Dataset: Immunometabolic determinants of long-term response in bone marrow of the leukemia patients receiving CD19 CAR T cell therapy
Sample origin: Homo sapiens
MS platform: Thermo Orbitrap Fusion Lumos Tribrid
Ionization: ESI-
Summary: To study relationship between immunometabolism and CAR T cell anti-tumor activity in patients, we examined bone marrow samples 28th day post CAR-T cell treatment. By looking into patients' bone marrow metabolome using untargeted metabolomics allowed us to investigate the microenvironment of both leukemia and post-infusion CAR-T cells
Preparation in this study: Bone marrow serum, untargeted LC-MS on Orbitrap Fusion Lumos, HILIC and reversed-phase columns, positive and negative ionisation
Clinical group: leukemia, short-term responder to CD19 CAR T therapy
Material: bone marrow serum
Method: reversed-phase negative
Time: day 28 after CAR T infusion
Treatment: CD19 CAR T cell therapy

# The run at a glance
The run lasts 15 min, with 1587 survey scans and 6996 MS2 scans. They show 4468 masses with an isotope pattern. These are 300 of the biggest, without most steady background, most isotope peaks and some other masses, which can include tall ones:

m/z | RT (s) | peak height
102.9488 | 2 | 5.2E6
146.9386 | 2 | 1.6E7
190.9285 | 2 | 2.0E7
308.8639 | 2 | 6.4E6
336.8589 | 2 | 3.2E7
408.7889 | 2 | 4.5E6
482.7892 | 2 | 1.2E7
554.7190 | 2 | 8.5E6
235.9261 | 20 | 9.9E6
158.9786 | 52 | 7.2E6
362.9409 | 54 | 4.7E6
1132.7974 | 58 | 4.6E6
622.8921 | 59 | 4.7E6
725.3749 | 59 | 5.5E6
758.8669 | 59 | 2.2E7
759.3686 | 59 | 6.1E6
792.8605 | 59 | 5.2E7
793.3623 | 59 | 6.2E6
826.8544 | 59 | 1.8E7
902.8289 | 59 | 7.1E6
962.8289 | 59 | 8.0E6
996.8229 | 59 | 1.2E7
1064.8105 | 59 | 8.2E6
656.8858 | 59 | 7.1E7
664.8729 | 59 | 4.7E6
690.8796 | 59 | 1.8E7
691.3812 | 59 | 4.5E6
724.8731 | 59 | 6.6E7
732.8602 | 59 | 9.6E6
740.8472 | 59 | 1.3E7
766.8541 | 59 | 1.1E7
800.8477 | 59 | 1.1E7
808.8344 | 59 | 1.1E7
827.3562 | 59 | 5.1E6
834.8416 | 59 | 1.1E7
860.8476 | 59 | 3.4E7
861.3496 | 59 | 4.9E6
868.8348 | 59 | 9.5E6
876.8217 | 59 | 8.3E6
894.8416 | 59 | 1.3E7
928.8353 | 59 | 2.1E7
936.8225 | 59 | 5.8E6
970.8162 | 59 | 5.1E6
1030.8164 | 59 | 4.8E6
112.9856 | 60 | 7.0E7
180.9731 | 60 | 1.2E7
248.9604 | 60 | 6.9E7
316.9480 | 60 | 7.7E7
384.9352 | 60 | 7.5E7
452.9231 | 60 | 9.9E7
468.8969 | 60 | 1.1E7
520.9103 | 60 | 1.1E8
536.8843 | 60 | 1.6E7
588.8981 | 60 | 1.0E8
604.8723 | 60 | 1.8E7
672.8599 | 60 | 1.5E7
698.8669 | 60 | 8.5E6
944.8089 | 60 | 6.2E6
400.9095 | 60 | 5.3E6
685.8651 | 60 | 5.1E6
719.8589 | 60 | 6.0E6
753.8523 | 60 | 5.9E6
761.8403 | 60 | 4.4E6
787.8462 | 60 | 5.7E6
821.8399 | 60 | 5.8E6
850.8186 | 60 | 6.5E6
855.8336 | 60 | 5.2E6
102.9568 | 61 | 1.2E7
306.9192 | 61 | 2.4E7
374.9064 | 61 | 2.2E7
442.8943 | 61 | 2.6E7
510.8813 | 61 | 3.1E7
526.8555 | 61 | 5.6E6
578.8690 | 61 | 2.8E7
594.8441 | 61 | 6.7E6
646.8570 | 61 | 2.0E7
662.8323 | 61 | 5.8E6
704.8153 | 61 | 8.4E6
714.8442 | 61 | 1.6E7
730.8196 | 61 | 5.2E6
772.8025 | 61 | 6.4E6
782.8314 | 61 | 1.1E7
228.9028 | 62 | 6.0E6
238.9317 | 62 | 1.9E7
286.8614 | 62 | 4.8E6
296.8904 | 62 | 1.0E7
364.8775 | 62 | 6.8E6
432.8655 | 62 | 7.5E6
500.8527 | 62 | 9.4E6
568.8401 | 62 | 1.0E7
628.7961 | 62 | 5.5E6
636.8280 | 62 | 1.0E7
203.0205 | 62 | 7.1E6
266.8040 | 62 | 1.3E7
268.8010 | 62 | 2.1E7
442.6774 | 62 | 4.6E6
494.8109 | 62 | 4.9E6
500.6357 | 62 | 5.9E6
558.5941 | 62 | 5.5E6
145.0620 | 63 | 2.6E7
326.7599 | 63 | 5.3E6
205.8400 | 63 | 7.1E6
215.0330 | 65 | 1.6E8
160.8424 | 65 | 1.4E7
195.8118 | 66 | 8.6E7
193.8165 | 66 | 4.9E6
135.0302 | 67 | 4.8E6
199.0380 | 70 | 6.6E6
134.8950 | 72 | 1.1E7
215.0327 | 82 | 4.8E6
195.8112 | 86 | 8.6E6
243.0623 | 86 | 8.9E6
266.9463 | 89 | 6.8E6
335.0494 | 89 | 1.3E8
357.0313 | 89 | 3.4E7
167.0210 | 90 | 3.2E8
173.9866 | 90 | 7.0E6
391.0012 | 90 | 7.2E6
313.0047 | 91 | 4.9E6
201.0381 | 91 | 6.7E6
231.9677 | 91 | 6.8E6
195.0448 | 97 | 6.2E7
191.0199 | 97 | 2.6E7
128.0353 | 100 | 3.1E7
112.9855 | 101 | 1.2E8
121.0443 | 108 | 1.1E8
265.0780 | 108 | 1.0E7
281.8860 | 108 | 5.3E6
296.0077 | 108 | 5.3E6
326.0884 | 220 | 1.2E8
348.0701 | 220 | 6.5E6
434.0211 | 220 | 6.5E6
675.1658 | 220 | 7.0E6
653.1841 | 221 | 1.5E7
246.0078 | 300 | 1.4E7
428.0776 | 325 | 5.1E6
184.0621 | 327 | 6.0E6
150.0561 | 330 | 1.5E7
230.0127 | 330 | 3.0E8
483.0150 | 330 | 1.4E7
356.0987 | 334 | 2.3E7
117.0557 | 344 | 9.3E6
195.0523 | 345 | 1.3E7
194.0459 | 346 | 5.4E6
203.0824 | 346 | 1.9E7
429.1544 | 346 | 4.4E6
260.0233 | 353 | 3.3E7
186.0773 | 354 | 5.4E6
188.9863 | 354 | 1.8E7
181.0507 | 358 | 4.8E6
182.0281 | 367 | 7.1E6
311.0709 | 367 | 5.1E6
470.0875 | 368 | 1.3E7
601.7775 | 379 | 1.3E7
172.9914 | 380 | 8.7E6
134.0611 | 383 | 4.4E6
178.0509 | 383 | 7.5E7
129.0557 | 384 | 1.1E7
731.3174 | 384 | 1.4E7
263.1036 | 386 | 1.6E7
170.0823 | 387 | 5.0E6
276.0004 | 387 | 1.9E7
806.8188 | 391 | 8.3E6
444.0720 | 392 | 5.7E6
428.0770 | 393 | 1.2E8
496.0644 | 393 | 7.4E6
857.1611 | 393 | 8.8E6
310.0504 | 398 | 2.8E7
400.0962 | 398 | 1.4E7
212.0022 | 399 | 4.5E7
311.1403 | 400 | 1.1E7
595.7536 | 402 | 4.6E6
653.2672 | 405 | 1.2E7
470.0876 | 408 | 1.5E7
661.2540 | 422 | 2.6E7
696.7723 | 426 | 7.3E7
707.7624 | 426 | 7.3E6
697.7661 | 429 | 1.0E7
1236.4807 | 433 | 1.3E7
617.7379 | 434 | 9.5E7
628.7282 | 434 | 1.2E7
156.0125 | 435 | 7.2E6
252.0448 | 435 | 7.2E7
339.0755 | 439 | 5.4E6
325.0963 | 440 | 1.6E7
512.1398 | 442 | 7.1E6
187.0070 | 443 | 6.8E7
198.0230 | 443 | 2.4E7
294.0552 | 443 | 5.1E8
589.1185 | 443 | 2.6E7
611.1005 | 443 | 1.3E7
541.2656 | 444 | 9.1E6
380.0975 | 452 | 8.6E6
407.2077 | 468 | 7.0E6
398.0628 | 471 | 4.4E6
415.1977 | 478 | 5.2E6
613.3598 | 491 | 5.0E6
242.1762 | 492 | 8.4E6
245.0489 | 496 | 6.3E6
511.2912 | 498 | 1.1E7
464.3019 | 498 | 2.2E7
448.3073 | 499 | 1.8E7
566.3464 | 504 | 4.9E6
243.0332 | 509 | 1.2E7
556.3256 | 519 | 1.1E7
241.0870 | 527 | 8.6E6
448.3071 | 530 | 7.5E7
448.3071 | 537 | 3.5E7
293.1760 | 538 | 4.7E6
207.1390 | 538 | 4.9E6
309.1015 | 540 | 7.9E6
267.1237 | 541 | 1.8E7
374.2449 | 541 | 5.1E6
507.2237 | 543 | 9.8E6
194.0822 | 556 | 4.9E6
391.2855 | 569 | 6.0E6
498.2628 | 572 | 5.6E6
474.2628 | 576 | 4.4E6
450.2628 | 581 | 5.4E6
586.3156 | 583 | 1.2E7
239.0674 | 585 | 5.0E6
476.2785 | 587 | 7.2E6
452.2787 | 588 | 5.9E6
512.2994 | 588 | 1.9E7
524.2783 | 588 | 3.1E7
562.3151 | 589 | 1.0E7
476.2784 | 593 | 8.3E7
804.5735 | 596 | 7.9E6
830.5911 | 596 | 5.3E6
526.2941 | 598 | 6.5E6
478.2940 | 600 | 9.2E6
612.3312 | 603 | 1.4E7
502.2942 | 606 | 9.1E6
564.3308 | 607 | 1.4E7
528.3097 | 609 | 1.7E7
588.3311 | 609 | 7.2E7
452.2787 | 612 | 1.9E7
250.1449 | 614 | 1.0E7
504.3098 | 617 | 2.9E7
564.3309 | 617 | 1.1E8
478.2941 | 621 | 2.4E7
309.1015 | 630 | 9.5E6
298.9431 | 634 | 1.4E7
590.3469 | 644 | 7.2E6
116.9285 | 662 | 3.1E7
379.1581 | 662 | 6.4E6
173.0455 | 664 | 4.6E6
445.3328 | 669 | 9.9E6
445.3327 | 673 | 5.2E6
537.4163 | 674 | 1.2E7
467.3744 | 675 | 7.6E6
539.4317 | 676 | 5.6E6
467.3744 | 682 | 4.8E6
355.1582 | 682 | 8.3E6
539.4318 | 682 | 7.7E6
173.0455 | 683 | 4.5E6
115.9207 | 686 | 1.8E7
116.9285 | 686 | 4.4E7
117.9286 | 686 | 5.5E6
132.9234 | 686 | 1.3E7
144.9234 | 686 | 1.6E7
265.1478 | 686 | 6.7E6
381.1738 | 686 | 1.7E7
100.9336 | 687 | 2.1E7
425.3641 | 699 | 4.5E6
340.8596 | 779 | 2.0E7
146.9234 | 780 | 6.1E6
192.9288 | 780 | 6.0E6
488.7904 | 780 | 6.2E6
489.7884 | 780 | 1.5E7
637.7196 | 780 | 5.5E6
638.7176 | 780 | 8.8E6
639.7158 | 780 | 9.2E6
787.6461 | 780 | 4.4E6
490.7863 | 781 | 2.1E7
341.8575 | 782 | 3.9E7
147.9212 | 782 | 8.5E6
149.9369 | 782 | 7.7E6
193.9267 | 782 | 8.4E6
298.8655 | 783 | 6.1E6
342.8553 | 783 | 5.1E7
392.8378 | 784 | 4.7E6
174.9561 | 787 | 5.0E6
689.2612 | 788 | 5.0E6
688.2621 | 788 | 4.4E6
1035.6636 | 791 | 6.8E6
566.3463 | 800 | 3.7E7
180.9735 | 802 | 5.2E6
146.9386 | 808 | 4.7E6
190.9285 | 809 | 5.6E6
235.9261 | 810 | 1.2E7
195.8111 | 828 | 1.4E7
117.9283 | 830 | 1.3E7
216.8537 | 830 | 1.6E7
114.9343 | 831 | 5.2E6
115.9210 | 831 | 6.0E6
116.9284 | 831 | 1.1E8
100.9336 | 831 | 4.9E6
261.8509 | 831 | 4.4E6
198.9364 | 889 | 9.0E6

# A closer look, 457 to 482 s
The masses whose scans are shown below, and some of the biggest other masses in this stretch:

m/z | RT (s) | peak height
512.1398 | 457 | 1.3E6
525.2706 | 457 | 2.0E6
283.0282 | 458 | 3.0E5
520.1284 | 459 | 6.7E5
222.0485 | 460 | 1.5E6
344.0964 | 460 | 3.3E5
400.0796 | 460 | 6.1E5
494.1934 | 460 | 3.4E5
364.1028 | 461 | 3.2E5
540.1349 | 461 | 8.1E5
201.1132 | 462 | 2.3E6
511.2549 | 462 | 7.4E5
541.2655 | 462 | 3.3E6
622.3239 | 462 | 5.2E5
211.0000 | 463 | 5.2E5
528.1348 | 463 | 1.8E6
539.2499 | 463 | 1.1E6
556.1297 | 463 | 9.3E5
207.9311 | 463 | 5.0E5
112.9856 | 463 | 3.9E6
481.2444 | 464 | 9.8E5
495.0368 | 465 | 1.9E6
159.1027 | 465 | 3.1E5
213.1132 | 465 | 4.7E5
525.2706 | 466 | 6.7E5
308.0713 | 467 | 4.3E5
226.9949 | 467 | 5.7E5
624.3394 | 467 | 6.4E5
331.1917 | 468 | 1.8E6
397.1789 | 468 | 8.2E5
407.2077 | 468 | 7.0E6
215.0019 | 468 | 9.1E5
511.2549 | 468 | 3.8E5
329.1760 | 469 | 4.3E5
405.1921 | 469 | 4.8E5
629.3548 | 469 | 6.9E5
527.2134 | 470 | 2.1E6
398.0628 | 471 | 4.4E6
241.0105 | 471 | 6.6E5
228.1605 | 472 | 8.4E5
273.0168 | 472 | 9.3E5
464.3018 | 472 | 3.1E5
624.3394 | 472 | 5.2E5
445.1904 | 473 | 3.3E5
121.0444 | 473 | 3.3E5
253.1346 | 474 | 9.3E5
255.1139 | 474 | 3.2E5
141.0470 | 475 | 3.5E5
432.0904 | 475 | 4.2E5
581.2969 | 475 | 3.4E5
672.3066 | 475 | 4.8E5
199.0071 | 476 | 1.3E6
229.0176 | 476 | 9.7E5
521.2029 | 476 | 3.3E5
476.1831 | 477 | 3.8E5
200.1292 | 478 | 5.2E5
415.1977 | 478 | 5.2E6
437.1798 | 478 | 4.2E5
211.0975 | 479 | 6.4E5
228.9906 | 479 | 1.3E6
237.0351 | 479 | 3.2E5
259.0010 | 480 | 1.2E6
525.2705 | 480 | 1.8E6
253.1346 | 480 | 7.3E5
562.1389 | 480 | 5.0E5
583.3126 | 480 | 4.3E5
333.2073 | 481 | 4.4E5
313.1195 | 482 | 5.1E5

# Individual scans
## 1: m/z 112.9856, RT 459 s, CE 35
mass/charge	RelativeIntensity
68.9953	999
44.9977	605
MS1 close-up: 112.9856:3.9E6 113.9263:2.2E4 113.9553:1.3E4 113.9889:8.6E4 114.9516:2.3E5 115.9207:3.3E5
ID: Likely Trifluoroacetic acid, O=C(O)C(F)(F)F (C2HF3O2, [M-H]-). (p = 0.81). Likely class: Carboxylic acids and derivatives.
Peaks: 68.9953: CF3- (loss of CO2)
Ranked candidates for C2HF3O2 [M-H]-: Trifluoroacetic acid, O=C(O)C(F)(F)F 0.81; none of these 0.19

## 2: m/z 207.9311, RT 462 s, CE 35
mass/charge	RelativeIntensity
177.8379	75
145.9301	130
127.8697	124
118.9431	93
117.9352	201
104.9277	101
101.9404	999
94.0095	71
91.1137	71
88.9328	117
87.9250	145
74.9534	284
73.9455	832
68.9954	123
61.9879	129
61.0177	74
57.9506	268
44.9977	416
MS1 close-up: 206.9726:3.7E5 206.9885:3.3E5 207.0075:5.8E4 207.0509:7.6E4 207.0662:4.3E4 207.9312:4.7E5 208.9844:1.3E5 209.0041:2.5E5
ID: Likely inorganic or metal-containing ion. (p = 0.80)

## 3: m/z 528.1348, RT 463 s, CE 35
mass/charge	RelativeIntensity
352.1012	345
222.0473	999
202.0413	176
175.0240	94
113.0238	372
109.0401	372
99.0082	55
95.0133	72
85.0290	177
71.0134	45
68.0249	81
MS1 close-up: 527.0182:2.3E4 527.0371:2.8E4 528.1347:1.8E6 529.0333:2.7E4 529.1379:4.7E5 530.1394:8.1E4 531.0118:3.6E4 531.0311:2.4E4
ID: Neutral losses: C6H8O6 to 352.1012.

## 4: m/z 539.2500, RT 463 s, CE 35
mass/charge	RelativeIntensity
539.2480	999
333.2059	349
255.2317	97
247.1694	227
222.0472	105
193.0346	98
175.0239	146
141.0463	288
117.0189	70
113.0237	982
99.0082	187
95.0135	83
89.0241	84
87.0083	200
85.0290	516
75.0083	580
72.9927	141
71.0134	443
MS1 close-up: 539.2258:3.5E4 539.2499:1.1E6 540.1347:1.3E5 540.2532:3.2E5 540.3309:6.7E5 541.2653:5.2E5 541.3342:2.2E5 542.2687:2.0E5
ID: Composition C27H39O11-; not identified further. (p = 1.00).
Peaks: 539.2480: precursor; 333.2059: C20H29O4-; 255.2317: C16H31O2-; 247.1694: C16H23O2-; 193.0346: C6H9O7-; 175.0239: C6H7O6-; 117.0189: C4H5O4-; 113.0237: C5H5O3-; 99.0082: C4H3O3-; 95.0135: C5H3O2-; 89.0241: C3H5O3-; 87.0083: C3H3O3-; 85.0290: C4H5O2-; 75.0083: C2H3O3-; 72.9927: C2HO3-; 71.0134: C3H3O2-

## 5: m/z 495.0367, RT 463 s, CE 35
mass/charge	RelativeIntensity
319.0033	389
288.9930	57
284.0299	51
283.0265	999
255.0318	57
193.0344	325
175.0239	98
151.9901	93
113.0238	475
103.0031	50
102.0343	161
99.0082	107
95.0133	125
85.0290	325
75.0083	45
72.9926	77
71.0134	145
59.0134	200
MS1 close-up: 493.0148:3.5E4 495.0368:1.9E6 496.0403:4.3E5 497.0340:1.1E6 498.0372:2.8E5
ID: Likely O=C1Nc2ccc(Cl)cc2C(c2ccccc2Cl)=NC1OC1OC(C(=O)O)C(O)C(O)C1O or a close isomer (C21H18Cl2N2O8, [M-H]-). (p = 0.76). Likely class: Organooxygen compounds.
Peaks: 319.0033: C15H9Cl2N2O2- (loss of C6H8O6); 288.9930: C14H7Cl2N2O-; 283.0265: C15H8ClN2O2-; 255.0318: C14H8ClN2O-; 193.0344: C6H9O7-; 175.0239: C6H7O6-; 151.9901: C7H3ClNO-; 113.0238: C5H5O3-; 103.0031: C3H3O4-; 102.0343: C7H4N-; 99.0082: C4H3O3-; 95.0133: C5H3O2-; 85.0290: C4H5O2-; 75.0083: C2H3O3-; 72.9926: C2HO3-; 71.0134: C3H3O2-; 59.0134: C2H3O2-

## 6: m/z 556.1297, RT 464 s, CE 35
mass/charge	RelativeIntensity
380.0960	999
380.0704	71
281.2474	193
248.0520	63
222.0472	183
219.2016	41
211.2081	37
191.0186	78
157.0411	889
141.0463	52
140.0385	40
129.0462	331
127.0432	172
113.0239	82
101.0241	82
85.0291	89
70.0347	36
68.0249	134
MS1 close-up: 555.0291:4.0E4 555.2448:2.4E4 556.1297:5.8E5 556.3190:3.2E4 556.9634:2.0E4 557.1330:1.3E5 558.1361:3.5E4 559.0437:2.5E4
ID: Neutral losses: C6H8O6 to 380.0960.

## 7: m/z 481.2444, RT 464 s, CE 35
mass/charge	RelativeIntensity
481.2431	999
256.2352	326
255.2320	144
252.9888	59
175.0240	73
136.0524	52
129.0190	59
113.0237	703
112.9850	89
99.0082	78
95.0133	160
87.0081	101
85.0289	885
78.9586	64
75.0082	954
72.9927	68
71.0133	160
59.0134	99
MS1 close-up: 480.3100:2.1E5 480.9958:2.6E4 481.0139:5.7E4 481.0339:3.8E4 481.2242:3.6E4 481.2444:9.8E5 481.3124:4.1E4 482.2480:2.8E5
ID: Tentatively 11-beta-hydroxyandrosterone-3-glucuronide, CC12CC(O)C3C(CCC4CC(OC5OC(C(=O)O)C(O)C(O)C5O)CCC43C)C1CCC2=O or a related isomer (C25H38O9, [M-H]-). (p = 0.51). Likely class: Steroids and steroid derivatives.
Peaks: 481.2431: precursor; 255.2320: C16H31O2-; 175.0240: C6H7O6-; 129.0190: C5H5O4-; 113.0237: C5H5O3-; 99.0082: C4H3O3-; 95.0133: C5H3O2-; 87.0081: C3H3O3-; 85.0289: C4H5O2-; 75.0082: C2H3O3-; 72.9927: C2HO3-; 71.0133: C3H3O2-; 59.0134: C2H3O2-
Ranked candidates for C25H38O9 [M-H]-: 11-beta-hydroxyandrosterone-3-glucuronide, CC12CC(O)C3C(CCC4CC(OC5OC(C(=O)O)C(O)C(O)C5O)CCC43C)C1CCC2=O 0.38; CC12CCC3C(CCC4CC(OC5OC(C(=O)O)C(O)C(O)C5O)CC(O)C43C)C1CCC2=O 0.04; none of these 0.58

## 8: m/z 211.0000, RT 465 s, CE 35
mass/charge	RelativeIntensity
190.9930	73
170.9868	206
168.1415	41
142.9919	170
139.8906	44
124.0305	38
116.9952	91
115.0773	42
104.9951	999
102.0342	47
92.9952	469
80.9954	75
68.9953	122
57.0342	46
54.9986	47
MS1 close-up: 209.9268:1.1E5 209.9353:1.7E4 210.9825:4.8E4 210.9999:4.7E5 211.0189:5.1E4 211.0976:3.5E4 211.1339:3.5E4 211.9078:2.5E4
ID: Best ion formula, uncertain: C5H2F7O-. (p = 0.86).
Peaks: 190.9930: C5HF6O- (loss of HF); 142.9919: C4F5- (loss of CH2F2O); 104.9951: C4F3-; 92.9952: C3F3- (loss of C2H2F4O); 80.9954: C2F3- (loss of C3H2F4O); 68.9953: CF3- (loss of C4H2F4O); 54.9986: C3F-

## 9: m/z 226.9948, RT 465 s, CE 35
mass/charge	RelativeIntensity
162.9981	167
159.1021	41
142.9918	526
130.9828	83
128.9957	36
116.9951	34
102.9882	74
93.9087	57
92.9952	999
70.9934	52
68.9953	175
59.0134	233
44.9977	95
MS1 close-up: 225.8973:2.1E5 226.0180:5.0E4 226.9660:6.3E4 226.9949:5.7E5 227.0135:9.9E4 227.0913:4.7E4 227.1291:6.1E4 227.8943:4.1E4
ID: Composition C5H2F7O2-; not identified further. (p = 0.99).
Peaks: 162.9981: C4HF6- (loss of CHFO2); 142.9918: C4F5- (loss of CH2F2O2); 92.9952: C3F3- (loss of C2H2F4O2); 70.9934: C3FO-; 68.9953: CF3- (loss of C4H2F4O2); 44.9977: CHO2- (loss of C4HF7)

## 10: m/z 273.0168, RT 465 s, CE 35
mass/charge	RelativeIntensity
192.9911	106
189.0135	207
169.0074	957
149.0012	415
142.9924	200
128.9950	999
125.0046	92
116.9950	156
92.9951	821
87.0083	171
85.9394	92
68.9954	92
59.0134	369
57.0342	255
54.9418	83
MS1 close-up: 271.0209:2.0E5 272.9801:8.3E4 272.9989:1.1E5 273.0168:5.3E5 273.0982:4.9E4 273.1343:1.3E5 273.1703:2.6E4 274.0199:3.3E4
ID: Not annotated.

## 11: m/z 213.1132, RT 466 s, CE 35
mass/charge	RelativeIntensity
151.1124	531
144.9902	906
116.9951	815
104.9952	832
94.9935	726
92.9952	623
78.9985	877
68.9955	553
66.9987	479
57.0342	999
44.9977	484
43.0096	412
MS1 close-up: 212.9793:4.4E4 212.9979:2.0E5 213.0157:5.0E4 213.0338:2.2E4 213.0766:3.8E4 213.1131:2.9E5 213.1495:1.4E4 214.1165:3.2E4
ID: Best ion formula, uncertain: C11H17O4-. Much of the strong signal is not assigned to this ion. The spectrum may be mixed.

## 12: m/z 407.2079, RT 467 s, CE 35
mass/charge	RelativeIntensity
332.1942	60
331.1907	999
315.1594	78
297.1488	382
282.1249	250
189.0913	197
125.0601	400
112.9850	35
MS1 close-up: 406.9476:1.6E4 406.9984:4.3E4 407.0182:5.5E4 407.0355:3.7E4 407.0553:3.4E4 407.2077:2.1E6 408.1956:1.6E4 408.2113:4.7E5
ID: C21H30O5, seen as [M+HCOO]-. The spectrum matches Hydrocortisone, CC12CCC(=O)C=C1CCC1C2C(O)CC2(C)C1CCC2(O)C(=O)CO (MSI level 2). No standard was run, so an isomer is possible.
Peaks: 315.1594: C19H23O4- (loss of C3H8O3); 297.1488: C19H21O3-; 189.0913: C12H13O2-; 125.0601: C7H9O2-

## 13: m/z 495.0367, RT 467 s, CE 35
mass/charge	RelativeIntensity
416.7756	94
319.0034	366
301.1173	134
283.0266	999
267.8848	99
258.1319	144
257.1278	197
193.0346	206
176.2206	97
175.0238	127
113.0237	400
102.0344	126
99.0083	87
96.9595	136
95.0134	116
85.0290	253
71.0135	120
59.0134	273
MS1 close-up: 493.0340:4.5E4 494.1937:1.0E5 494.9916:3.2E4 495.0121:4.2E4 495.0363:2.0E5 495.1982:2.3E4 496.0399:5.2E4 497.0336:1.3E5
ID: Composition C21H17Cl2N2O8-; not identified further. (p = 0.99). Likely class: Organooxygen compounds.
Peaks: 319.0034: C15H9Cl2N2O2- (loss of C6H8O6); 283.0266: C15H8ClN2O2-; 193.0346: C6H9O7-; 175.0238: C6H7O6-; 113.0237: C5H5O3-; 102.0344: C7H4N-; 99.0083: C4H3O3-; 95.0134: C5H3O2-; 85.0290: C4H5O2-; 71.0135: C3H3O2-; 59.0134: C2H3O2-

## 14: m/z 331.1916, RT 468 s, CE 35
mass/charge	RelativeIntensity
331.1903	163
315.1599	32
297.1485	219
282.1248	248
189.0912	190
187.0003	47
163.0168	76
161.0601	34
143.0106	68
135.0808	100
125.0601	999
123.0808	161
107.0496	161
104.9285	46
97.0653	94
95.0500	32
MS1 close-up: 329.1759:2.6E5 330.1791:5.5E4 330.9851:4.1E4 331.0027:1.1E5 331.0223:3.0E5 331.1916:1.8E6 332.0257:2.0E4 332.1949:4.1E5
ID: Composition C20H27O4-; not identified further. (p = 0.99). Likely class: Steroids and steroid derivatives.
Peaks: 331.1903: precursor; 297.1485: C19H21O3-; 189.0912: C12H13O2- (loss of C8H14O2); 135.0808: C9H11O- (loss of C11H16O3); 125.0601: C7H9O2-; 123.0808: C8H11O-; 107.0496: C7H7O-; 97.0653: C6H9O-

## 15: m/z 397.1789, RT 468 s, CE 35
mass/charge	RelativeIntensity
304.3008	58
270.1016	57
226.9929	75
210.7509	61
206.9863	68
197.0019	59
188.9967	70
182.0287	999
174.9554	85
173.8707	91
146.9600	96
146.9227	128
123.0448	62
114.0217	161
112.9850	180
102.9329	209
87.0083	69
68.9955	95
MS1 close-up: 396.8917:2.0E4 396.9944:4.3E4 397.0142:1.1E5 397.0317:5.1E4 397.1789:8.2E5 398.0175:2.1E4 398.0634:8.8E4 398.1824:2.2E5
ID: Elutes with scan 12, and the two masses fit one molecule, C21H30O5, as [M+HCOO]- there and [M+Cl]- here. Going by this scan only: Not annotated.

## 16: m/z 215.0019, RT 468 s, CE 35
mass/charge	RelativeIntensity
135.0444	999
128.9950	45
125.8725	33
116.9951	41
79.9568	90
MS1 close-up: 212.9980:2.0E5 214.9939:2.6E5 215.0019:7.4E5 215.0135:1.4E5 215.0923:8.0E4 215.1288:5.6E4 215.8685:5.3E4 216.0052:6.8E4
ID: Ion C8H7O5S-, likely [M-H]- of C8H8O5S; structure open. (p = 0.98). Likely class: Organic sulfuric acids and derivatives.
Peaks: 135.0444: C8H7O2- (loss of SO3)
Ranked candidates for C8H8O5S [M-H]-: (5-ethenyl-2-hydroxyphenyl)oxidanesulfonic acid, C=Cc1ccc(O)c(OS(=O)(=O)O)c1 0.13; (4-ethenyl-2-hydroxyphenyl) hydrogen sulfate, C=Cc1ccc(OS(=O)(=O)O)c(O)c1 (in silico) 0.04; none of these 0.83

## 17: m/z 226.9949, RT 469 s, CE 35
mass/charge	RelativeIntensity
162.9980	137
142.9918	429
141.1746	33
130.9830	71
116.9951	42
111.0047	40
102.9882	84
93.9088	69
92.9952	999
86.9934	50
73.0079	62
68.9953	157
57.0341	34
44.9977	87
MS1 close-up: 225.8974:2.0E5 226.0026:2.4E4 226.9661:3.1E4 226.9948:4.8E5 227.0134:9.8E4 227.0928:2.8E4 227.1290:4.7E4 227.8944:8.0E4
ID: Composition C5H2F7O2-; not identified further. (p = 0.99).
Peaks: 162.9980: C4HF6- (loss of CHFO2); 142.9918: C4F5- (loss of CH2F2O2); 116.9951: C5F3-; 92.9952: C3F3- (loss of C2H2F4O2); 68.9953: CF3- (loss of C4H2F4O2); 44.9977: CHO2- (loss of C4HF7)

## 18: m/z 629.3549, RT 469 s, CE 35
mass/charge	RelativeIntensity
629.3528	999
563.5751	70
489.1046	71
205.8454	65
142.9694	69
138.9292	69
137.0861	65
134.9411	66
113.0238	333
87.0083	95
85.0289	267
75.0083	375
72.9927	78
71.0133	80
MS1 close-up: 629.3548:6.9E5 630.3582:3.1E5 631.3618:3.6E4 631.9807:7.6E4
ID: Tentative formulas, best first: C32H53O12-, score 0.84. The first would be C32H54O12 as [M-H]-. If C32H53O12-: assigned ions: 113.0238 C5H5O3-, 87.0083 C3H3O3-, 85.0289 C4H5O2-, 75.0083 C2H3O3-, 72.9927 C2HO3-, 71.0133 C3H3O2-.

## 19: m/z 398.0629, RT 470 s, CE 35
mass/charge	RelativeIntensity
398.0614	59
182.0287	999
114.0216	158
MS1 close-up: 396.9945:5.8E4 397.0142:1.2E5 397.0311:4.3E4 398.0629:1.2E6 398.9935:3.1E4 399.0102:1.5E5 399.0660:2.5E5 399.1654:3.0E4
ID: Ion C16H14F2N3O5S-, likely [M-H]- of C16H15F2N3O5S; structure open. (p = 0.99).
Peaks: 398.0614: precursor; 182.0287: C5H9FNO3S-
Ranked candidates for C16H15F2N3O5S [M-H]-: COc1ccnc(CS(=O)(=O)c2nc3ccc(OC(F)F)cc3[nH]2)c1OC 0.53; none of these 0.47

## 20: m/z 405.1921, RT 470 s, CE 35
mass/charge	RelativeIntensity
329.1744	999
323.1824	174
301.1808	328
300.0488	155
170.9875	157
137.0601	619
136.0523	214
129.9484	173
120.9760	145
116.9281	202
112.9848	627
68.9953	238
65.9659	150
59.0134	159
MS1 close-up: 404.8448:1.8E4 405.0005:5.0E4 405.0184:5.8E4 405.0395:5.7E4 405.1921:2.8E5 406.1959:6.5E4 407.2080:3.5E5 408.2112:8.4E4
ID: Tentatively Cortisone, CC12CCC(=O)C=C1CCC1C2C(=O)CC2(C)C1CCC2(O)C(=O)CO or a related isomer (C21H28O5, [M+HCOO]-).

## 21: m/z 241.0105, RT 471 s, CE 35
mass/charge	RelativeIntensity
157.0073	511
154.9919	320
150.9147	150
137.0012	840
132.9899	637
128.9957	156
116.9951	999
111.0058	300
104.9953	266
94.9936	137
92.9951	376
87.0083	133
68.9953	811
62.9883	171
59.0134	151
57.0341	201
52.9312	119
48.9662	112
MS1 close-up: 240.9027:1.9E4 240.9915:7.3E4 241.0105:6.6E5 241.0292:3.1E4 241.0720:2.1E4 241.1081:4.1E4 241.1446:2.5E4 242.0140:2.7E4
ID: Composition C6H4F7O2-; not identified further. (p = 1.00).
Peaks: 157.0073: C5H2F5- (loss of CH2F2O2); 137.0012: C5HF4-; 116.9951: C5F3-; 111.0058: C3H2F3O- (loss of C3H2F4O); 104.9953: C4F3-; 92.9951: C3F3- (loss of C3H4F4O2); 68.9953: CF3- (loss of C5H4F4O2); 62.9883: CFO2- (loss of C5H4F6); 59.0134: C2H3O2- (loss of C4HF7)

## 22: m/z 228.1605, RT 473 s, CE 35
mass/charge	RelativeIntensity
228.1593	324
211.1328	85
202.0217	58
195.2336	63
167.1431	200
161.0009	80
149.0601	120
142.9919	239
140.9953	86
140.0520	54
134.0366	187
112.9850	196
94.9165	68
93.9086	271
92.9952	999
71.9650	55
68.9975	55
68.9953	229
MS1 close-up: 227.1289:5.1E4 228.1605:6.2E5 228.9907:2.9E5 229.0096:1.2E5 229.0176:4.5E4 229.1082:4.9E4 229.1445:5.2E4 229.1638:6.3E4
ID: Ion C12H22NO3-, likely [M-H]- of C12H23NO3; structure open. Much of the strong signal is not assigned to this ion.

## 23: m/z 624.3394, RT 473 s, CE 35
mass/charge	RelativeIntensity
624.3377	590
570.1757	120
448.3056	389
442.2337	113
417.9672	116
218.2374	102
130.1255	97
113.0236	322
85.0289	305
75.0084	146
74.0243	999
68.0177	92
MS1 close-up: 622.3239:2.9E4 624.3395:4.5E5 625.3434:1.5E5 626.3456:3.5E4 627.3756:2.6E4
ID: Ion C32H50NO11-, likely [M-H]- of C32H51NO11; structure open. (p = 0.95). Likely class: Steroids and steroid derivatives.
Peaks: 624.3377: precursor; 448.3056: C26H42NO5- (loss of C6H8O6); 442.2337: C26H34O6-•; 113.0236: C5H5O3-; 85.0289: C4H5O2-; 75.0084: C2H3O3-; 74.0243: C2H4NO2-
Ranked candidates for C32H51NO11 [M-H]-: Glycochenodeoxycholic acid 3-glucuronide, CC(CCC(=O)NCC(=O)O)C1CCC2C3C(O)CC4CC(OC5OC(C(=O)O)C(O)C(O)C5O)CCC4(C)C3CCC12C 0.18; CC(CCC(=O)NCC(=O)O)C1CCC2C3CCC4CC(OC5OC(C(=O)O)C(O)C(O)C5O)CCC4(C)C3CC(O)C12C (in silico) 0.04; none of these 0.78

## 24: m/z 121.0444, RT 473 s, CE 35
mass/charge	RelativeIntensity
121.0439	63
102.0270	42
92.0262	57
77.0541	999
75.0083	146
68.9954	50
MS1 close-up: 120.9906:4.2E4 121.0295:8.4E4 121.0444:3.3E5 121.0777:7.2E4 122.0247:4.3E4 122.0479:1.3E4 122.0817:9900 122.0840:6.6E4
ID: Neutral losses: CO2 to 77.0541.

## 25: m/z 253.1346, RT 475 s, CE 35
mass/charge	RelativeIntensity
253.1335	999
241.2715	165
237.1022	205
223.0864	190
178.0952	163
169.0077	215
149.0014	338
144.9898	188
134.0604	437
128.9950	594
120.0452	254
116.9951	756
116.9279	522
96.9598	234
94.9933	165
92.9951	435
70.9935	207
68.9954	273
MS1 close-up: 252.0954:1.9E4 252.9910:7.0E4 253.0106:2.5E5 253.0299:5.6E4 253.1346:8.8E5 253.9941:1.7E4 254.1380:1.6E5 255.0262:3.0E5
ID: Ion C16H17N2O-, likely [M-H]- of C16H18N2O; structure open. Much of the strong signal is not assigned to this ion.

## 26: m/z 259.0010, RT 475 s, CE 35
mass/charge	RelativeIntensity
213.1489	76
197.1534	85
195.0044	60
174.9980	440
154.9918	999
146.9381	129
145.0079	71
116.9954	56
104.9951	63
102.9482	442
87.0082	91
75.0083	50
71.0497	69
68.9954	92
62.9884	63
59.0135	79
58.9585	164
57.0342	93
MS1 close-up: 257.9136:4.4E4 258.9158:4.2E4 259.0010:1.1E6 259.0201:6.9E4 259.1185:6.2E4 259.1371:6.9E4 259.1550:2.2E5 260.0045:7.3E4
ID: Unknown.

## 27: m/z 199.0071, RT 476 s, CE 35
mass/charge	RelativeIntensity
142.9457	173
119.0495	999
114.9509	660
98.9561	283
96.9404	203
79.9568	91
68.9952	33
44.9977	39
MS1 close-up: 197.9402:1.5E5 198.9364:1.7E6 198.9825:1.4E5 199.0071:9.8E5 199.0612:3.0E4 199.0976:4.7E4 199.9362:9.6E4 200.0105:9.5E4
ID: Ion C8H7O4S-, likely [M-H]- of C8H8O4S; structure open. Much of the strong signal is not assigned to this ion. The spectrum may be mixed.

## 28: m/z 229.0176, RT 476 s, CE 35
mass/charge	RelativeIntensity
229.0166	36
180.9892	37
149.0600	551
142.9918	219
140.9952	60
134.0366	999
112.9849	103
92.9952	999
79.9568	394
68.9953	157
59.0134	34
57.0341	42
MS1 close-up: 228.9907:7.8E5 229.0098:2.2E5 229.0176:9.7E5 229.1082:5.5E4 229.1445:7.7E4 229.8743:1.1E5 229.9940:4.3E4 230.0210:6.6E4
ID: Ion C9H9O5S-, likely [M-H]- of C9H10O5S; structure open. (p = 0.99). Likely class: Organic sulfuric acids and derivatives.
Peaks: 229.0166: precursor; 149.0600: C9H9O2- (loss of SO3); 134.0366: C8H6O2-•; 57.0341: C3H5O- (loss of C6H4O4S)
Ranked candidates for C9H10O5S [M-H]-: [2-hydroxy-5-(prop-2-en-1-yl)phenyl]oxidanesulfonic acid, C=CCc1ccc(O)c(OS(=O)(=O)O)c1 0.06; 4-vinylguaiacol sulfate, C=Cc1ccc(OS(=O)(=O)O)c(OC)c1 0.06; none of these 0.88

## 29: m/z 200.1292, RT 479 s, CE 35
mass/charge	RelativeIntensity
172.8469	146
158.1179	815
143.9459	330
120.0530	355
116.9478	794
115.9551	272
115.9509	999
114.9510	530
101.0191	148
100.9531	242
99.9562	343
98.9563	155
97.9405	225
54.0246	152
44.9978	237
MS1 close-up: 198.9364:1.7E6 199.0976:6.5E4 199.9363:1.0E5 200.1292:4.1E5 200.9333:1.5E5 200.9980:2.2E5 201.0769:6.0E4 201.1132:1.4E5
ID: Ion C10H18NO3-, likely [M-H]- of C10H19NO3; structure open. Much of the strong signal is not assigned to this ion.

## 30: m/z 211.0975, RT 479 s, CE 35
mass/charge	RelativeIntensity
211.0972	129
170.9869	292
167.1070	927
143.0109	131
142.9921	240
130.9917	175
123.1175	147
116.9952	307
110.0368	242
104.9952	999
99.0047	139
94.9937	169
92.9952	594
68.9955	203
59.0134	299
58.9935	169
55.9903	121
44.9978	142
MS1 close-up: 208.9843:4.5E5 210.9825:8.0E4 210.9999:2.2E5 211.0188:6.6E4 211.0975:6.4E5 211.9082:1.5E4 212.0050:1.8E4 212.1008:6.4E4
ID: Ion C11H15O4-, likely [M-H]- of C11H16O4; structure open. Much of the strong signal is not assigned to this ion.

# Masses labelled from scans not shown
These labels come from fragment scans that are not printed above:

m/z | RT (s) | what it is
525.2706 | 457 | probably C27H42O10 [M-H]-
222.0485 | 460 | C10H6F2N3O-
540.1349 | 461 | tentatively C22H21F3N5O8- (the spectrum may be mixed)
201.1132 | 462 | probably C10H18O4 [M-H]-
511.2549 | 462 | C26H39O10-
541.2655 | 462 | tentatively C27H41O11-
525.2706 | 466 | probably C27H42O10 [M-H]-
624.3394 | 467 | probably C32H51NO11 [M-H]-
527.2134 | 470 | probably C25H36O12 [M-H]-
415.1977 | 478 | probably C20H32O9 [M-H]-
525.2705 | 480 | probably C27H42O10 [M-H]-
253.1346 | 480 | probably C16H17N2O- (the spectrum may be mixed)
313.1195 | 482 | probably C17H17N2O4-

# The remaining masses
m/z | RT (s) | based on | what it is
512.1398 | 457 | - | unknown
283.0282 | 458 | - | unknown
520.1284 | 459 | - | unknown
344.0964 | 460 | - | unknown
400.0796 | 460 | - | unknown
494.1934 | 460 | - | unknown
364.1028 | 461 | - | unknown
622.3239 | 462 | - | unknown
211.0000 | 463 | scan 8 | tentatively C5H2F7O-
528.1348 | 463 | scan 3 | unknown
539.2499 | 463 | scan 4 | C27H39O11-
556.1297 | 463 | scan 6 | unknown
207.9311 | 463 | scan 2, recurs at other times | probably an inorganic or metal-containing ion (perhaps background, or a peak's tail)
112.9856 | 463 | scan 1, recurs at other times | likely Trifluoroacetic acid, C2HF3O2 [M-H]-, usually a lab contaminant (perhaps background, or a peak's tail)
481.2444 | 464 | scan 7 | tentatively 11-beta-hydroxyandrosterone-3-glucuronide or an isomer, C25H38O9 [M-H]-
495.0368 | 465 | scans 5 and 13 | likely O=C1Nc2ccc(Cl)cc2C(c2ccccc2Cl)=NC1OC1OC(C(=O)O)C(O)C(O)C1O or an isomer, C21H18Cl2N2O8 [M-H]-
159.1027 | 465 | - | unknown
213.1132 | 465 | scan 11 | tentatively C11H17O4- (the spectrum may be mixed)
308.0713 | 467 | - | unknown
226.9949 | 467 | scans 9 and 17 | C5H2F7O2-
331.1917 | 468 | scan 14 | C20H27O4-
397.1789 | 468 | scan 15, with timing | probably [M+Cl]- of the molecule that gives 407.2077 (putatively Hydrocortisone)
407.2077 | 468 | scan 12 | putatively Hydrocortisone, C21H30O5 [M+HCOO]-
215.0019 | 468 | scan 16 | probably C8H8O5S [M-H]-
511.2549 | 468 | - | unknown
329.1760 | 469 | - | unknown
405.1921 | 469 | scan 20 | tentatively Cortisone or an isomer, C21H28O5 [M+HCOO]-
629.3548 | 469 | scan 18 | unknown
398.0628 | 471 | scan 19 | probably C16H15F2N3O5S [M-H]-
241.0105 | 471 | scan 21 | C6H4F7O2-
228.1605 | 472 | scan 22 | probably C12H23NO3 [M-H]- (the spectrum may be mixed)
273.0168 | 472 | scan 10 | unknown
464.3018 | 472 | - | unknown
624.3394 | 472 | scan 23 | probably C32H51NO11 [M-H]-
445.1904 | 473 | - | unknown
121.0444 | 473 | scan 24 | unknown
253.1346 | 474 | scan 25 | probably C16H18N2O [M-H]- (the spectrum may be mixed)
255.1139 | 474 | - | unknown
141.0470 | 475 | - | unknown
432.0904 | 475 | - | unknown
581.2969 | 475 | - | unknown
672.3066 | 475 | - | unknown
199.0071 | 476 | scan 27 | probably C8H8O4S [M-H]- (the spectrum may be mixed)
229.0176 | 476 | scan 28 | probably C9H10O5S [M-H]-
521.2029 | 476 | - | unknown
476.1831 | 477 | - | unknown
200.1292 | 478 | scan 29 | probably C10H19NO3 [M-H]- (the spectrum may be mixed)
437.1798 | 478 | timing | probably [M+Na-2H]- of the molecule that gives 415.1977 (C20H32O9)
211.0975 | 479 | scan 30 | probably C11H16O4 [M-H]- (the spectrum may be mixed)
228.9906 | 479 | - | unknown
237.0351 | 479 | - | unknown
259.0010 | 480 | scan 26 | unknown
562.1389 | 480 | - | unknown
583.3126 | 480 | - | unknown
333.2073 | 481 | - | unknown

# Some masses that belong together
- At 468 s, 2 masses probably come from one molecule, putatively Hydrocortisone (C21H30O5): 407.2077 [M+HCOO]- and 397.1789 [M+Cl]-.
- At 478 s, 2 masses probably come from one molecule, C20H32O9: 415.1977 [M-H]- and 437.1798 [M+Na-2H]-.